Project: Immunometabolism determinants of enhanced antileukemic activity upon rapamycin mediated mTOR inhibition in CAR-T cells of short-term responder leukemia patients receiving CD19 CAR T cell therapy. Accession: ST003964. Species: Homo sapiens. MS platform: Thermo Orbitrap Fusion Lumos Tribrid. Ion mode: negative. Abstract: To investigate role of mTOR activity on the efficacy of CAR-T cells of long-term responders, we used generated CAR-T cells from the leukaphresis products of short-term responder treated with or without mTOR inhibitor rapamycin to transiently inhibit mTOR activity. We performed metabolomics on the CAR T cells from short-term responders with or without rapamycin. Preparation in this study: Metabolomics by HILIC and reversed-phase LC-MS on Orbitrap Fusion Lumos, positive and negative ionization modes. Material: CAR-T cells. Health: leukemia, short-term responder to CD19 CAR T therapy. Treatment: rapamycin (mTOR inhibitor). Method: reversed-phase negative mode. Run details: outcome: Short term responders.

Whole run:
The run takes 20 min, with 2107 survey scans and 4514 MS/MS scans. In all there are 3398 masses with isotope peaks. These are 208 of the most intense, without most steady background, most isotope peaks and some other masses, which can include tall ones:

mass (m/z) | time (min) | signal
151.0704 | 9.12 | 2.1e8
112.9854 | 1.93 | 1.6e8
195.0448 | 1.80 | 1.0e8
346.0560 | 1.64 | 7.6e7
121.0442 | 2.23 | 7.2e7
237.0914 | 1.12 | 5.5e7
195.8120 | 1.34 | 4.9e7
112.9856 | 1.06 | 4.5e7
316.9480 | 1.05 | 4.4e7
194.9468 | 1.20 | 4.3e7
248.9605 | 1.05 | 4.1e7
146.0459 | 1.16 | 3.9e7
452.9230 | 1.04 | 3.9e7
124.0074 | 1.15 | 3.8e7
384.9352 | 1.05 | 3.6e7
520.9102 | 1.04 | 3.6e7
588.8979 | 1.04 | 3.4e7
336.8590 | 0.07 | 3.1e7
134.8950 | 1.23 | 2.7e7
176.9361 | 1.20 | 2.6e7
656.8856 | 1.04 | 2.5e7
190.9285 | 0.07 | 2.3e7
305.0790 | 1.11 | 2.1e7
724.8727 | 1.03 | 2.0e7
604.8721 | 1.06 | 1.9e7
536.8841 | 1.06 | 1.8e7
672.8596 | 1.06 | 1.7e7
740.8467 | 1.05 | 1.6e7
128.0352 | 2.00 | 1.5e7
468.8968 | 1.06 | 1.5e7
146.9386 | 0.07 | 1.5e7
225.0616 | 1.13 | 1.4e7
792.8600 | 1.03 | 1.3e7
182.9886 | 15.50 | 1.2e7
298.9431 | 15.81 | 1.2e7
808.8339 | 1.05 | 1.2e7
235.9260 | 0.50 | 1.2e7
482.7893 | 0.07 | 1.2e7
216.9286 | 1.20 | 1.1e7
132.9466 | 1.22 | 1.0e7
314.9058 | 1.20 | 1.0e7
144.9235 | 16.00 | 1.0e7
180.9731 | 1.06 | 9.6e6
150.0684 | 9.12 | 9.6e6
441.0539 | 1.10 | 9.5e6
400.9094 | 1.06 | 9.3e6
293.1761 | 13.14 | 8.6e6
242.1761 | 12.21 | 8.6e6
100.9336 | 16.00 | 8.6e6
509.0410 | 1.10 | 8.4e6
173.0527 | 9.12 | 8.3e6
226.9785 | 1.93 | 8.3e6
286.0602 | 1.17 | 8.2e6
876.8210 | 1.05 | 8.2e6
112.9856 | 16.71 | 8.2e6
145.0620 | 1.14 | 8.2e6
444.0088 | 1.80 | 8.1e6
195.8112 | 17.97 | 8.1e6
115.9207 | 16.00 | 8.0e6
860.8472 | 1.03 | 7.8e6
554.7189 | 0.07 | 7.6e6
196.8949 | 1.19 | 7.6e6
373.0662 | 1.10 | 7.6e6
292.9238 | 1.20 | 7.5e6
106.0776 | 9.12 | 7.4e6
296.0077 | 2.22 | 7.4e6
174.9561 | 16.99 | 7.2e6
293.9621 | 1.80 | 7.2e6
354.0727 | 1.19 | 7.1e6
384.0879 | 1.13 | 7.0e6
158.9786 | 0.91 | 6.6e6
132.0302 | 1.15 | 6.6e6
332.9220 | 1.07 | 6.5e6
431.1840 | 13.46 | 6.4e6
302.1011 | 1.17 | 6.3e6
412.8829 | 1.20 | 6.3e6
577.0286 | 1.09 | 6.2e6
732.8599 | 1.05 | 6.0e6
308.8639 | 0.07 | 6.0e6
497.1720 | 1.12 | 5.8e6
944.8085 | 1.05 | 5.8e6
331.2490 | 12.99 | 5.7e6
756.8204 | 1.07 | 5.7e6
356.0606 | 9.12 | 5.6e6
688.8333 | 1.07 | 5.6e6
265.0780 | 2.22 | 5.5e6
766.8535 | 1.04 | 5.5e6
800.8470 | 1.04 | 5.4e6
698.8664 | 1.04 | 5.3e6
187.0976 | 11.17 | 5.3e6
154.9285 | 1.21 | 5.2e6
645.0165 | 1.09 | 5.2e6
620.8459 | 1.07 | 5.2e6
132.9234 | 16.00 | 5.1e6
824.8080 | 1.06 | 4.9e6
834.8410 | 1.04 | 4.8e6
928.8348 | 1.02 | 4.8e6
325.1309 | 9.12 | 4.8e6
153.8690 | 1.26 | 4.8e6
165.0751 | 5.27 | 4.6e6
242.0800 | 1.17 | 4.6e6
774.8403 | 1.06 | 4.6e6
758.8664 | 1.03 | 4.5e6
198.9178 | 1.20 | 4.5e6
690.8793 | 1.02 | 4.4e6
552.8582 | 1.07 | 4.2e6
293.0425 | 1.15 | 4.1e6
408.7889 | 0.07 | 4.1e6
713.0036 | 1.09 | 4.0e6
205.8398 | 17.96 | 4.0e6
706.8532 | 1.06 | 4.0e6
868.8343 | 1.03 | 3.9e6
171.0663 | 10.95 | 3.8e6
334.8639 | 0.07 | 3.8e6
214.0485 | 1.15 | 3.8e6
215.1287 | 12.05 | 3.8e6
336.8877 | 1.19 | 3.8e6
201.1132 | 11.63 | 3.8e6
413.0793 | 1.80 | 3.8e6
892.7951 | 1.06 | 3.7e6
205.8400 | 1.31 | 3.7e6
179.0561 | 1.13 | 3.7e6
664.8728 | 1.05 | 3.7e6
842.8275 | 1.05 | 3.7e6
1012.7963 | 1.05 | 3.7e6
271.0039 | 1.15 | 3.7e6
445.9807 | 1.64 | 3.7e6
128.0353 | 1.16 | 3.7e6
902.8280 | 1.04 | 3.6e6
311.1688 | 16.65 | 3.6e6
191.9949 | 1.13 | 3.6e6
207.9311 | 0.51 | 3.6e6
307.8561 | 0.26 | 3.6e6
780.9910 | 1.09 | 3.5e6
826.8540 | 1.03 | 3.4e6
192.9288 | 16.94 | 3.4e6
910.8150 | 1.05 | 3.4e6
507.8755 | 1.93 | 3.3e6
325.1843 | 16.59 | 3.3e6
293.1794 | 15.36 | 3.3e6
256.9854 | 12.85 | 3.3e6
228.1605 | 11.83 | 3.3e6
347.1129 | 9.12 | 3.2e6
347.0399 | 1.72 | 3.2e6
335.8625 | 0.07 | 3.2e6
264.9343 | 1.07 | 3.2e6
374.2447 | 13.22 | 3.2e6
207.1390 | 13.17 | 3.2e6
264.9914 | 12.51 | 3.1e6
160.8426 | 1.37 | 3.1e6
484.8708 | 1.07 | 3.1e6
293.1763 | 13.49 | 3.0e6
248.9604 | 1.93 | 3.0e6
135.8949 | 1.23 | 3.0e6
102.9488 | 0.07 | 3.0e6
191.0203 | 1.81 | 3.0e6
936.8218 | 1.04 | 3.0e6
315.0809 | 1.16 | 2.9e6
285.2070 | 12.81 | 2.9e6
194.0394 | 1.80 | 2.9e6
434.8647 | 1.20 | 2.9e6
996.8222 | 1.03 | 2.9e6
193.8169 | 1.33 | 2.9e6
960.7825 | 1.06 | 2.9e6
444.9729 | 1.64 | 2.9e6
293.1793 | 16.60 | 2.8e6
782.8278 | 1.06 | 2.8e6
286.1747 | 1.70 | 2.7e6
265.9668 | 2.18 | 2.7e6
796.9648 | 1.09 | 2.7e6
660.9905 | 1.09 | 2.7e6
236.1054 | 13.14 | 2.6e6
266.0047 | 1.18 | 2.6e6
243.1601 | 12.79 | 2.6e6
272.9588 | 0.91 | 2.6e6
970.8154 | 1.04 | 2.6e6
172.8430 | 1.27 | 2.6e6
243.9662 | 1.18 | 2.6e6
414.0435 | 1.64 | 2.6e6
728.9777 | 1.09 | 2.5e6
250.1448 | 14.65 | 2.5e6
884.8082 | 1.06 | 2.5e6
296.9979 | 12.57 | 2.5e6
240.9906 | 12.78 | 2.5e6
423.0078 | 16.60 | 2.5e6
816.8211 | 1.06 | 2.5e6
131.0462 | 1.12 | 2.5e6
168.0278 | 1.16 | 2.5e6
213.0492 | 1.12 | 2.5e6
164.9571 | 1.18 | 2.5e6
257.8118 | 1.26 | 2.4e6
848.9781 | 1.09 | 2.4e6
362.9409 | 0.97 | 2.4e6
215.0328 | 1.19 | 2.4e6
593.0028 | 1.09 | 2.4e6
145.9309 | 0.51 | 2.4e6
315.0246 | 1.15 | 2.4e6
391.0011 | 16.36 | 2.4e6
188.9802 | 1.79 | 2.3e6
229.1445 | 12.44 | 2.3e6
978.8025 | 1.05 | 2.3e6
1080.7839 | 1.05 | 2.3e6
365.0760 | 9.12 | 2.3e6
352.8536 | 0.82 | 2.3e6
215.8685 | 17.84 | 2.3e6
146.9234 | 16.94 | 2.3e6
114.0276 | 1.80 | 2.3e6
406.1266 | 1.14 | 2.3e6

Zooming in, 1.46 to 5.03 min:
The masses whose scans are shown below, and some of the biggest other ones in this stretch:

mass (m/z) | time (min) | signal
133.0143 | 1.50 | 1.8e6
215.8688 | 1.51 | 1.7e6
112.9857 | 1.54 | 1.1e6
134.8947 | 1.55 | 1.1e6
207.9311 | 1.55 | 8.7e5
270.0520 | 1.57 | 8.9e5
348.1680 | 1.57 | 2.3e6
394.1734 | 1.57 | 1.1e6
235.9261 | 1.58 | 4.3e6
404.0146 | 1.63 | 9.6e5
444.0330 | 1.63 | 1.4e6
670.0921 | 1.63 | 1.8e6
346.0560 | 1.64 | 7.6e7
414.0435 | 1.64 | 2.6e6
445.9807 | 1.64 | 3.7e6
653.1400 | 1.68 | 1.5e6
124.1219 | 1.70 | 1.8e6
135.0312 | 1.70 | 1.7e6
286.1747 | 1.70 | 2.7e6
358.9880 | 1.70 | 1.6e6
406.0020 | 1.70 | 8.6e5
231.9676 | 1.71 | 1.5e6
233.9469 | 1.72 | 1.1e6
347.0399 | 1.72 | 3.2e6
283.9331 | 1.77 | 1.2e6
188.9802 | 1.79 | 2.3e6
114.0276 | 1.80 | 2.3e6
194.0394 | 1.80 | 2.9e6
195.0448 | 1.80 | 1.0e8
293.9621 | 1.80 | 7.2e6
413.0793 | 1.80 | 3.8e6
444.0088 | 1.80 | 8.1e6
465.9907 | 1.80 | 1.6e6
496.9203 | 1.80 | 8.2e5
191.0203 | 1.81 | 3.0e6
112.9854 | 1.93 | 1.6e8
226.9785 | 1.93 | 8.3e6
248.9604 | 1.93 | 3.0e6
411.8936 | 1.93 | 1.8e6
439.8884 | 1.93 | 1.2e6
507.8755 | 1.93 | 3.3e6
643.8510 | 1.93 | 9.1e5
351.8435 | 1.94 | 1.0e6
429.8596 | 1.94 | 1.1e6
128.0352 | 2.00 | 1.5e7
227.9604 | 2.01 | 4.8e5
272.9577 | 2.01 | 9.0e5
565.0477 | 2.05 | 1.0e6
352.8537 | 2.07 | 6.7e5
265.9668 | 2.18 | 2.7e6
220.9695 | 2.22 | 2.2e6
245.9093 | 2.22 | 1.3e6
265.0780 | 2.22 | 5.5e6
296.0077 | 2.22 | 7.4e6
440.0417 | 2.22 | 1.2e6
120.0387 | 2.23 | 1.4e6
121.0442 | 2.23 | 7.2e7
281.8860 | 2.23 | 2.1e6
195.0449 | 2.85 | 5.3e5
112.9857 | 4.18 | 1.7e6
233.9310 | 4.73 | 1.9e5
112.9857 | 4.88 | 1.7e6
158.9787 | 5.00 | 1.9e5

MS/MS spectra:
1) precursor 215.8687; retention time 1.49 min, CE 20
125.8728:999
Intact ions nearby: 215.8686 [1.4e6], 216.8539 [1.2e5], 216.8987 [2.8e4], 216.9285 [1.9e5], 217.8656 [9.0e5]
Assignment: Likely inorganic or metal-containing ion.

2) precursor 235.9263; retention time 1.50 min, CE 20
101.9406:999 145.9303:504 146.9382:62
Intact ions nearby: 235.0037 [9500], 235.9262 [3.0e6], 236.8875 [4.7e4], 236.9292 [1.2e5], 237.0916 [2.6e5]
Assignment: Likely inorganic or metal-containing ion.

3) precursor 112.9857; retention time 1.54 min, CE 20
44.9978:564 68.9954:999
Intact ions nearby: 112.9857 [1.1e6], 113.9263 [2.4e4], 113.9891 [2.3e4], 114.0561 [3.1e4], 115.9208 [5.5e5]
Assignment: [M-H]- of C2HF3O2, probably Trifluoroacetic acid, O=C(O)C(F)(F)F. Class: Carboxylic acids and derivatives.
Structure candidates for C2HF3O2 [M-H]-, most likely first: Trifluoroacetic acid, O=C(O)C(F)(F)F (81%); other (19%)
Fragment ions: 68.9954: CF3- (CO2 lost)

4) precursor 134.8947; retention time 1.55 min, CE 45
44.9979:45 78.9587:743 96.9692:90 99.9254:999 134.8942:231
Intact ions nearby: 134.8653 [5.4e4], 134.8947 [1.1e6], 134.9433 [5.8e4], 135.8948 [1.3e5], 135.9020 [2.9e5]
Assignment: Likely inorganic or metal-containing ion.

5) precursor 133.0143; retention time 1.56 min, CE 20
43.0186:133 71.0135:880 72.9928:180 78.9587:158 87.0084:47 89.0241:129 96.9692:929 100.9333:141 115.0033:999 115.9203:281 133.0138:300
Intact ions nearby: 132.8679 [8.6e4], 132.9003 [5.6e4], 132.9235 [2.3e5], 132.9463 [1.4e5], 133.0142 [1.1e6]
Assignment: The ion is C4H5O5-.
Fragment ions: 43.0186: C2H3O- (C2H2O4 lost); 71.0135: C3H3O2- (CH2O3 lost); 72.9928: C2HO3- (C2H4O2 lost); 87.0084: C3H3O3- (CH2O2 lost); 89.0241: C3H5O3- (CO2 lost); 115.0033: C4H3O4- (H2O lost); 133.0138: C4H5O5- precursor

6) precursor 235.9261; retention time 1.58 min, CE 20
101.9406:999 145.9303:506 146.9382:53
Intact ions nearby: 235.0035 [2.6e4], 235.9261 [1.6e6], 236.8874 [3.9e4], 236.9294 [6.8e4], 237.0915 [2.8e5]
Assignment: Likely inorganic or metal-containing ion.

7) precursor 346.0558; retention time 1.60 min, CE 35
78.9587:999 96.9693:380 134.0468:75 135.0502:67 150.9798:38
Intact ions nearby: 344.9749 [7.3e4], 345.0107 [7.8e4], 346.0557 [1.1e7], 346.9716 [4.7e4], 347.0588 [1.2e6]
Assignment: Level 2: adenosine 5'-monophosphate | C10H14N5O7P | [M-H]- | Nc1ncnc2c1ncn2C1OC(COP(=O)(O)O)C(O)C1O The spectrum does not separate it from 2'-Deoxyguanosine 5'-monophosphate (Nc1nc(=O)c2ncn(C3CC(O)C(COP(=O)(O)O)O3)c2[nH]1). Belongs to Purine nucleotides.
Fragment ions: 78.9587: O3P-; 96.9693: H2O4P-; 134.0468: C5H4N5-; 150.9798: C3H4O5P-

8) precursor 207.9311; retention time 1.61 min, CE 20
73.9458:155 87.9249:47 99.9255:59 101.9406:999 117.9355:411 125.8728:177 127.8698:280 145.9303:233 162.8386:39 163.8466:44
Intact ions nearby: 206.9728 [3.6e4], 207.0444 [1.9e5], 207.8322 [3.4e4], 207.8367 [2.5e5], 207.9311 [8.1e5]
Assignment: Likely inorganic or metal-containing ion.

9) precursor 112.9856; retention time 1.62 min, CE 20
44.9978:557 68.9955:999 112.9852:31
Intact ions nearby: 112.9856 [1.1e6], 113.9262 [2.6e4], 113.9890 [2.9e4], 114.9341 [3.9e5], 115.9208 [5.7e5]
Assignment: [M-H]- of C2HF3O2, probably Trifluoroacetic acid, O=C(O)C(F)(F)F. Class: Carboxylic acids and derivatives.
Structure candidates for C2HF3O2 [M-H]-, most likely first: Trifluoroacetic acid, O=C(O)C(F)(F)F (81%); other (19%)
Fragment ions: 68.9955: CF3- (CO2 lost); 112.9852: C2F3O2- precursor

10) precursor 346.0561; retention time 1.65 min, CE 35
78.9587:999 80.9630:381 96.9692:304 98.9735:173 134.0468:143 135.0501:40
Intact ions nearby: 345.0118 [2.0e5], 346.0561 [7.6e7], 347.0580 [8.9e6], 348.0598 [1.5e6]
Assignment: [M-H]- of C10H14N5O7P, probably adenosine 5'-monophosphate, Nc1ncnc2c1ncn2C1OC(COP(=O)(O)O)C(O)C1O. Class: Purine nucleotides.
Structure candidates for C10H14N5O7P [M-H]-, most likely first: adenosine 5'-monophosphate, Nc1ncnc2c1ncn2C1OC(COP(=O)(O)O)C(O)C1O (82%); other (18%)
Fragment ions: 78.9587: O3P- metaphosphate; 96.9692: H2O4P- dihydrogen phosphate; 134.0468: C5H4N5- deprotonated adenine

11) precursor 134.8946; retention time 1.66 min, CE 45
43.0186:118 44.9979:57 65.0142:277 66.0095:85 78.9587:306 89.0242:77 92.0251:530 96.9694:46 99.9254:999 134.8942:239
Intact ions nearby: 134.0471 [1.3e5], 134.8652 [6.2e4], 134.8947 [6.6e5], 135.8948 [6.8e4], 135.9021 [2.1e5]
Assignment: Likely inorganic or metal-containing ion. A better scan would help confirm this.

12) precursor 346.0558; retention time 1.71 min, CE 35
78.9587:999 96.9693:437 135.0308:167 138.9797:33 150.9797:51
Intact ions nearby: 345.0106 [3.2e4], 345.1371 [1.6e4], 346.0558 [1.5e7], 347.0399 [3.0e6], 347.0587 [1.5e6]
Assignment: Putatively adenosine 5'-monophosphate (C10H14N5O7P, [M-H]-): Nc1ncnc2c1ncn2C1OC(COP(=O)(O)O)C(O)C1O The spectrum does not separate it from 2'-Deoxyguanosine 5'-monophosphate (Nc1nc(=O)c2ncn(C3CC(O)C(COP(=O)(O)O)O3)c2[nH]1). Belongs to Nucleosides, nucleotides, and analogues / Purine nucleotides.
Fragment ions: 78.9587: O3P-; 96.9693: H2O4P-; 138.9797: C2H4O5P-; 150.9797: C3H4O5P-

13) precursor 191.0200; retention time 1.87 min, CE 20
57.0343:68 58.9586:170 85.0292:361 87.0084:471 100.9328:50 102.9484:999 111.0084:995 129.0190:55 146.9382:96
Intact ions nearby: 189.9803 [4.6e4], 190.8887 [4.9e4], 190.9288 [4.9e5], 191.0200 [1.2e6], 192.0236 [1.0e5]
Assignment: [M-H]-, C6H8O7, O=C(O)CC(O)(CC(=O)O)C(=O)O, Citric acid [level 2]. (Carboxylic acids and derivatives).
Fragment ions: 57.0343: C3H5O-; 85.0292: C4H5O2-; 87.0084: C3H3O3-; 111.0084: C5H3O3- (CH4O4 lost); 129.0190: C5H5O4- (CH2O3 lost)

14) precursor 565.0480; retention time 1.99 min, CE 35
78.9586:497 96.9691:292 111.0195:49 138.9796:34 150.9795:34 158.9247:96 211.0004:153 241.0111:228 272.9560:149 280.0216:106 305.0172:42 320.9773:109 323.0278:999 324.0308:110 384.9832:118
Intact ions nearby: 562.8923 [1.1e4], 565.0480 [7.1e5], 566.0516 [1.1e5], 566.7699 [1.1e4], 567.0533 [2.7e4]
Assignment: [M-H]- of Uridine diphosphate glucose (C15H24N2O17P2); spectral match. C1(COP(=O)(O)OP(=O)(O)OC2OC(CO)C(O)C(O)C2O)OC(n2ccc(O)nc2=O)C(O)C1O A positional isomer or stereoisomer could give the same spectrum. Class: Nucleosides, nucleotides, and analogues > Pyrimidine nucleotides.
Fragment ions: 78.9586: O3P-; 96.9691: H2O4P-; 111.0195: C4H3N2O2-; 138.9796: C2H4O5P-; 150.9795: C3H4O5P-; 211.0004: C5H8O7P-; 241.0111: C6H10O8P-; 272.9560: C5H7O9P2-; 280.0216: C8H11NO8P-; 305.0172: C9H10N2O8P-; 320.9773: C6H11O11P2-; 323.0278: C9H12N2O9P-; 384.9832: C9H11N2O11P2-

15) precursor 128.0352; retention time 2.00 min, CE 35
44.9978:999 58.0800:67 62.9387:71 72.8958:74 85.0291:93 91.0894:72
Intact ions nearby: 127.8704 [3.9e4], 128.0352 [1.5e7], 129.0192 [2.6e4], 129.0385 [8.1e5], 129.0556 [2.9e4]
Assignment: The ion is C5H6NO3-.
Fragment ions: 44.9978: CHO2- (C4H5NO lost); 85.0291: C4H5O2- (HNCO lost)

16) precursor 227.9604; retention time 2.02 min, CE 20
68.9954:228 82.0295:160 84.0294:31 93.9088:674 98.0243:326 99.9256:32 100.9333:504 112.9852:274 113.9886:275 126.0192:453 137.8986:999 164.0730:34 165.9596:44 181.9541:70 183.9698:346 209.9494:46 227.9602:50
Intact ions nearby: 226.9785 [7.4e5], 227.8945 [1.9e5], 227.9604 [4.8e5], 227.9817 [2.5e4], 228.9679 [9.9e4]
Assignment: Losses from the precursor: CO2 to 183.9698. No formula scored well. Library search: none.

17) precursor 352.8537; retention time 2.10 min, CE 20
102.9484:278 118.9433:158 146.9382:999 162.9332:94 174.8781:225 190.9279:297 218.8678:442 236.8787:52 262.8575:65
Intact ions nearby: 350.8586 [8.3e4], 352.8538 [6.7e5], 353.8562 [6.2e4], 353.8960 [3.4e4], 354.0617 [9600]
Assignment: Likely inorganic or metal-containing ion.

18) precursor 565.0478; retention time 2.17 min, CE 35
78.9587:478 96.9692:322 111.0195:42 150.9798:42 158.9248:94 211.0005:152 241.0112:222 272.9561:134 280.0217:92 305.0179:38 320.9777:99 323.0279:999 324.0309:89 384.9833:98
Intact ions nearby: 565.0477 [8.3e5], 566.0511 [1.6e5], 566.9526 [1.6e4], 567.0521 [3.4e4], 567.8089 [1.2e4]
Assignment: Putatively Uridine diphosphate glucose (C15H24N2O17P2, [M-H]-): O=c1nc(O)ccn1C1OC(COP(=O)(O)OP(=O)(O)OC2OC(CO)C(O)C(O)C2O)C(O)C1O A positional isomer or stereoisomer could give the same spectrum. Class: Pyrimidine nucleotides.
Fragment ions: 78.9587: O3P-; 96.9692: H2O4P-; 111.0195: C4H3N2O2-; 150.9798: C3H4O5P-; 211.0005: C5H8O7P-; 241.0112: C6H10O8P-; 272.9561: C5H7O9P2-; 280.0217: C8H11NO8P-; 320.9777: C6H11O11P2-; 323.0279: C9H12N2O9P-; 384.9833: C9H11N2O11P2-

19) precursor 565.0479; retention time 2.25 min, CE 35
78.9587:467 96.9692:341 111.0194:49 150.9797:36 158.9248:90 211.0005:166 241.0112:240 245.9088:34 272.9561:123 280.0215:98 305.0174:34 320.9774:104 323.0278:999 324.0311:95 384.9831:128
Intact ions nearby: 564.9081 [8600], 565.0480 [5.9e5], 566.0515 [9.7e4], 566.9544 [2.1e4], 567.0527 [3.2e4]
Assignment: [M-H]- of Uridine diphosphate glucose (C15H24N2O17P2); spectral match. O=c1nc(O)ccn1C1OC(COP(=O)(O)OP(=O)(O)OC2OC(CO)C(O)C(O)C2O)C(O)C1O Regioisomers cannot be ruled out by MS2. Belongs to Pyrimidine nucleotides.
Fragment ions: 78.9587: O3P-; 96.9692: H2O4P-; 111.0194: C4H3N2O2-; 150.9797: C3H4O5P-; 211.0005: C5H8O7P-; 241.0112: C6H10O8P-; 272.9561: C5H7O9P2-; 280.0215: C8H11NO8P-; 305.0174: C9H10N2O8P-; 320.9774: C6H11O11P2-; 323.0278: C9H12N2O9P-; 384.9831: C9H11N2O11P2-

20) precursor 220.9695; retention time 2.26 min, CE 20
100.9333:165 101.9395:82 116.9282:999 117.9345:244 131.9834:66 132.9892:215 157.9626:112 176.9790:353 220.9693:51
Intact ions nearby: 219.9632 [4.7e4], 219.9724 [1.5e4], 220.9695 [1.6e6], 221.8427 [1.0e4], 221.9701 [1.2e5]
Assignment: Likely inorganic or metal-containing ion.

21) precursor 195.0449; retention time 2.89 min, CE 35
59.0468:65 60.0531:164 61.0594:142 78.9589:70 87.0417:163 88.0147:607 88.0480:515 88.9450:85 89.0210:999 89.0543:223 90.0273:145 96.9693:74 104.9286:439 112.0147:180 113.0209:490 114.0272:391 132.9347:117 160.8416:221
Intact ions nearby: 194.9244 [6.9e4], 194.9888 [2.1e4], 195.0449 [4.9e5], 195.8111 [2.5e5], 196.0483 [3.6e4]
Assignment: No formula scored well. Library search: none.

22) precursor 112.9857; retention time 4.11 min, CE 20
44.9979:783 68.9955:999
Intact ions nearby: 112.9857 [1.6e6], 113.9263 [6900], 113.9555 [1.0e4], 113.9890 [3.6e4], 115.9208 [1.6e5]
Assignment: Ion C2F3O2-, likely [M-H]- of C2HF3O2; structure open. Class: Carboxylic acids and derivatives.
Structure candidates for C2HF3O2 [M-H]-, most likely first: Trifluoroacetic acid, O=C(O)C(F)(F)F (41%); 2,2-difluoro-2-hydroxyacetyl fluoride, O=C(F)C(O)(F)F (16%); 3,3,4-trifluorodioxetane, FC1OOC1(F)F (4%); other (39%)
Fragment ions: 68.9955: CF3- (CO2 lost)

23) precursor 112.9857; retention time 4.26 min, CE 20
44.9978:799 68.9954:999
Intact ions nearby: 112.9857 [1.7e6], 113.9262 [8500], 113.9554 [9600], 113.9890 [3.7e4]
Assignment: Ion C2F3O2-, likely [M-H]- of C2HF3O2; structure open. Class: Carboxylic acids and derivatives.
Structure candidates for C2HF3O2 [M-H]-, most likely first: Trifluoroacetic acid, O=C(O)C(F)(F)F (41%); 2,2-difluoro-2-hydroxyacetyl fluoride, O=C(F)C(O)(F)F (15%); 3,3,4-trifluorodioxetane, FC1OOC1(F)F (3%); other (41%)
Fragment ions: 68.9954: CF3- (CO2 lost)

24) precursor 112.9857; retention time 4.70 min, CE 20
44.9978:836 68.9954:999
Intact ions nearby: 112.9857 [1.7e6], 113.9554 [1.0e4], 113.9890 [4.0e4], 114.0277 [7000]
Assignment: Ion C2F3O2-, likely [M-H]- of C2HF3O2; structure open. Class: Carboxylic acids and derivatives.
Structure candidates for C2HF3O2 [M-H]-, most likely first: Trifluoroacetic acid, O=C(O)C(F)(F)F (41%); 2,2-difluoro-2-hydroxyacetyl fluoride, O=C(F)C(O)(F)F (16%); 3,3,4-trifluorodioxetane, FC1OOC1(F)F (4%); other (39%)
Fragment ions: 68.9954: CF3- (CO2 lost)

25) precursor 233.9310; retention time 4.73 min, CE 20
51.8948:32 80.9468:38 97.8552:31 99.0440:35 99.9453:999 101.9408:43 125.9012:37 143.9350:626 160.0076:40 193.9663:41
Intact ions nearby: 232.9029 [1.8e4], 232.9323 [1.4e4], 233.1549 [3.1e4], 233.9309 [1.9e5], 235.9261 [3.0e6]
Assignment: Likely inorganic or metal-containing ion.

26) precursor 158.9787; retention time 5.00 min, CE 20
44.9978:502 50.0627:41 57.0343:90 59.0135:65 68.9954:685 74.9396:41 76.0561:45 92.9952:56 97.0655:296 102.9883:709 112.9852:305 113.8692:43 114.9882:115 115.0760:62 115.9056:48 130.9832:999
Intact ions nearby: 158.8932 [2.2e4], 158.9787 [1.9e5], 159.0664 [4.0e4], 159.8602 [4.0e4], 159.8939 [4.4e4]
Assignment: Likely magnesium adduct ion: MgC4H2NO3Na-.

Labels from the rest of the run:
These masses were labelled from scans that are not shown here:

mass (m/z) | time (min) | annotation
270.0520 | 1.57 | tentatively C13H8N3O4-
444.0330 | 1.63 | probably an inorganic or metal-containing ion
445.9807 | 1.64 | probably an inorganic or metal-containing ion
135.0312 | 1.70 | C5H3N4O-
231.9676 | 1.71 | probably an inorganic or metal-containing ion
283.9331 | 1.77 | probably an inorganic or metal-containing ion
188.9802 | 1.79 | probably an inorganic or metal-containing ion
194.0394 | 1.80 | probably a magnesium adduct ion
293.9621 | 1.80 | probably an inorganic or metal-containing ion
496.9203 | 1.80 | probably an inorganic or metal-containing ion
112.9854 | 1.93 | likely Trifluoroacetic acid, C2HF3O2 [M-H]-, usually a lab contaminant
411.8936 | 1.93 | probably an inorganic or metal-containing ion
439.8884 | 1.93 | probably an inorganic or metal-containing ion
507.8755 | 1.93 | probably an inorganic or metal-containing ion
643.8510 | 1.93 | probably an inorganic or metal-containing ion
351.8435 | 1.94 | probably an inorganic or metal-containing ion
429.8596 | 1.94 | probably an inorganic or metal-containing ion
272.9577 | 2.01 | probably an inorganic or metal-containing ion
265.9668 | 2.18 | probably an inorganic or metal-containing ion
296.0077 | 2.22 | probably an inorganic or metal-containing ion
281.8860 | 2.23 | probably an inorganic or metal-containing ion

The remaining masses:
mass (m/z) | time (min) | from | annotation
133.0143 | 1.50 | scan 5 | C4H5O5-
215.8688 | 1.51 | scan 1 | probably an inorganic or metal-containing ion
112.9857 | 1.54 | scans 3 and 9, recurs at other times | likely Trifluoroacetic acid, C2HF3O2 [M-H]-, usually a lab contaminant (perhaps background, or a peak's tail)
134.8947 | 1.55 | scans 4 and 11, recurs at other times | probably an inorganic or metal-containing ion (perhaps background, or a peak's tail)
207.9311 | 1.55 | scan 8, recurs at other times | probably an inorganic or metal-containing ion (perhaps background, or a peak's tail)
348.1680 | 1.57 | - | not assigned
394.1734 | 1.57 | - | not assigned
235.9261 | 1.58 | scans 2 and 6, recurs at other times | probably an inorganic or metal-containing ion (perhaps background, or a peak's tail)
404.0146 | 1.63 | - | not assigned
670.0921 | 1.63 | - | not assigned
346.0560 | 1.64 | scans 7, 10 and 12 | putatively adenosine 5'-monophosphate or an isomer, C10H14N5O7P [M-H]-
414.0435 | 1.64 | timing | probably [M-H+HCOONa]- of the molecule that gives 346.0560 (putatively adenosine 5'-monophosphate or an isomer)
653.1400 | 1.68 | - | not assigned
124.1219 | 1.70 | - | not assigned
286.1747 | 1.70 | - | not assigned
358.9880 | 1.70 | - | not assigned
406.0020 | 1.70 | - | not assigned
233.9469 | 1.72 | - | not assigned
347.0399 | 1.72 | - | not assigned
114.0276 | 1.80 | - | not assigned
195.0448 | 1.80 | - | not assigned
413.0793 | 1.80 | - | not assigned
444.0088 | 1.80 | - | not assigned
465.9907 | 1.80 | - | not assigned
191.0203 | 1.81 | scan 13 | putatively Citric acid, C6H8O7 [M-H]-
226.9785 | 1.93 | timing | probably [2M-H]- of the molecule that gives 112.9854 (likely Trifluoroacetic acid), usually a lab contaminant
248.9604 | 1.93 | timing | probably [2M+Na-2H]- of the molecule that gives 112.9854 (likely Trifluoroacetic acid), usually a lab contaminant
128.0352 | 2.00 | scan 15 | C5H6NO3-
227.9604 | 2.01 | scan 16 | not assigned
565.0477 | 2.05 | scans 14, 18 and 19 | putatively Uridine diphosphate glucose or an isomer, C15H24N2O17P2 [M-H]-
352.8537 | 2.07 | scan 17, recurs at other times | probably an inorganic or metal-containing ion (perhaps background, or a peak's tail)
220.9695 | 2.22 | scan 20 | probably an inorganic or metal-containing ion
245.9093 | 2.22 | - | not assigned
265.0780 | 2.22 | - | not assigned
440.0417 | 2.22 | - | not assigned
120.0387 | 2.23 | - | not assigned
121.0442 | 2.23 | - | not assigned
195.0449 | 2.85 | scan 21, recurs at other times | not assigned (perhaps background, or a peak's tail)
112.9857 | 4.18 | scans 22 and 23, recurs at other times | probably C2HF3O2 [M-H]- (perhaps background, or a peak's tail)
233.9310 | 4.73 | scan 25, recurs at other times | probably an inorganic or metal-containing ion (perhaps background, or a peak's tail)
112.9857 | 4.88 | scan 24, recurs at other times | probably C2HF3O2 [M-H]- (perhaps background, or a peak's tail)
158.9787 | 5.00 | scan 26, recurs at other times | probably a magnesium adduct ion (perhaps background, or a peak's tail)

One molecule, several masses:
- At 1.64 min, 2 masses probably come from one molecule, putatively adenosine 5'-monophosphate or an isomer (C10H14N5O7P): 346.0560 [M-H]- and 414.0435 [M-H+HCOONa]-.
- At 1.93 min, 3 masses probably come from one molecule, likely Trifluoroacetic acid (C2HF3O2), usually a lab contaminant: 112.9854 [M-H]-, 226.9785 [2M-H]- and 248.9604 [2M+Na-2H]-.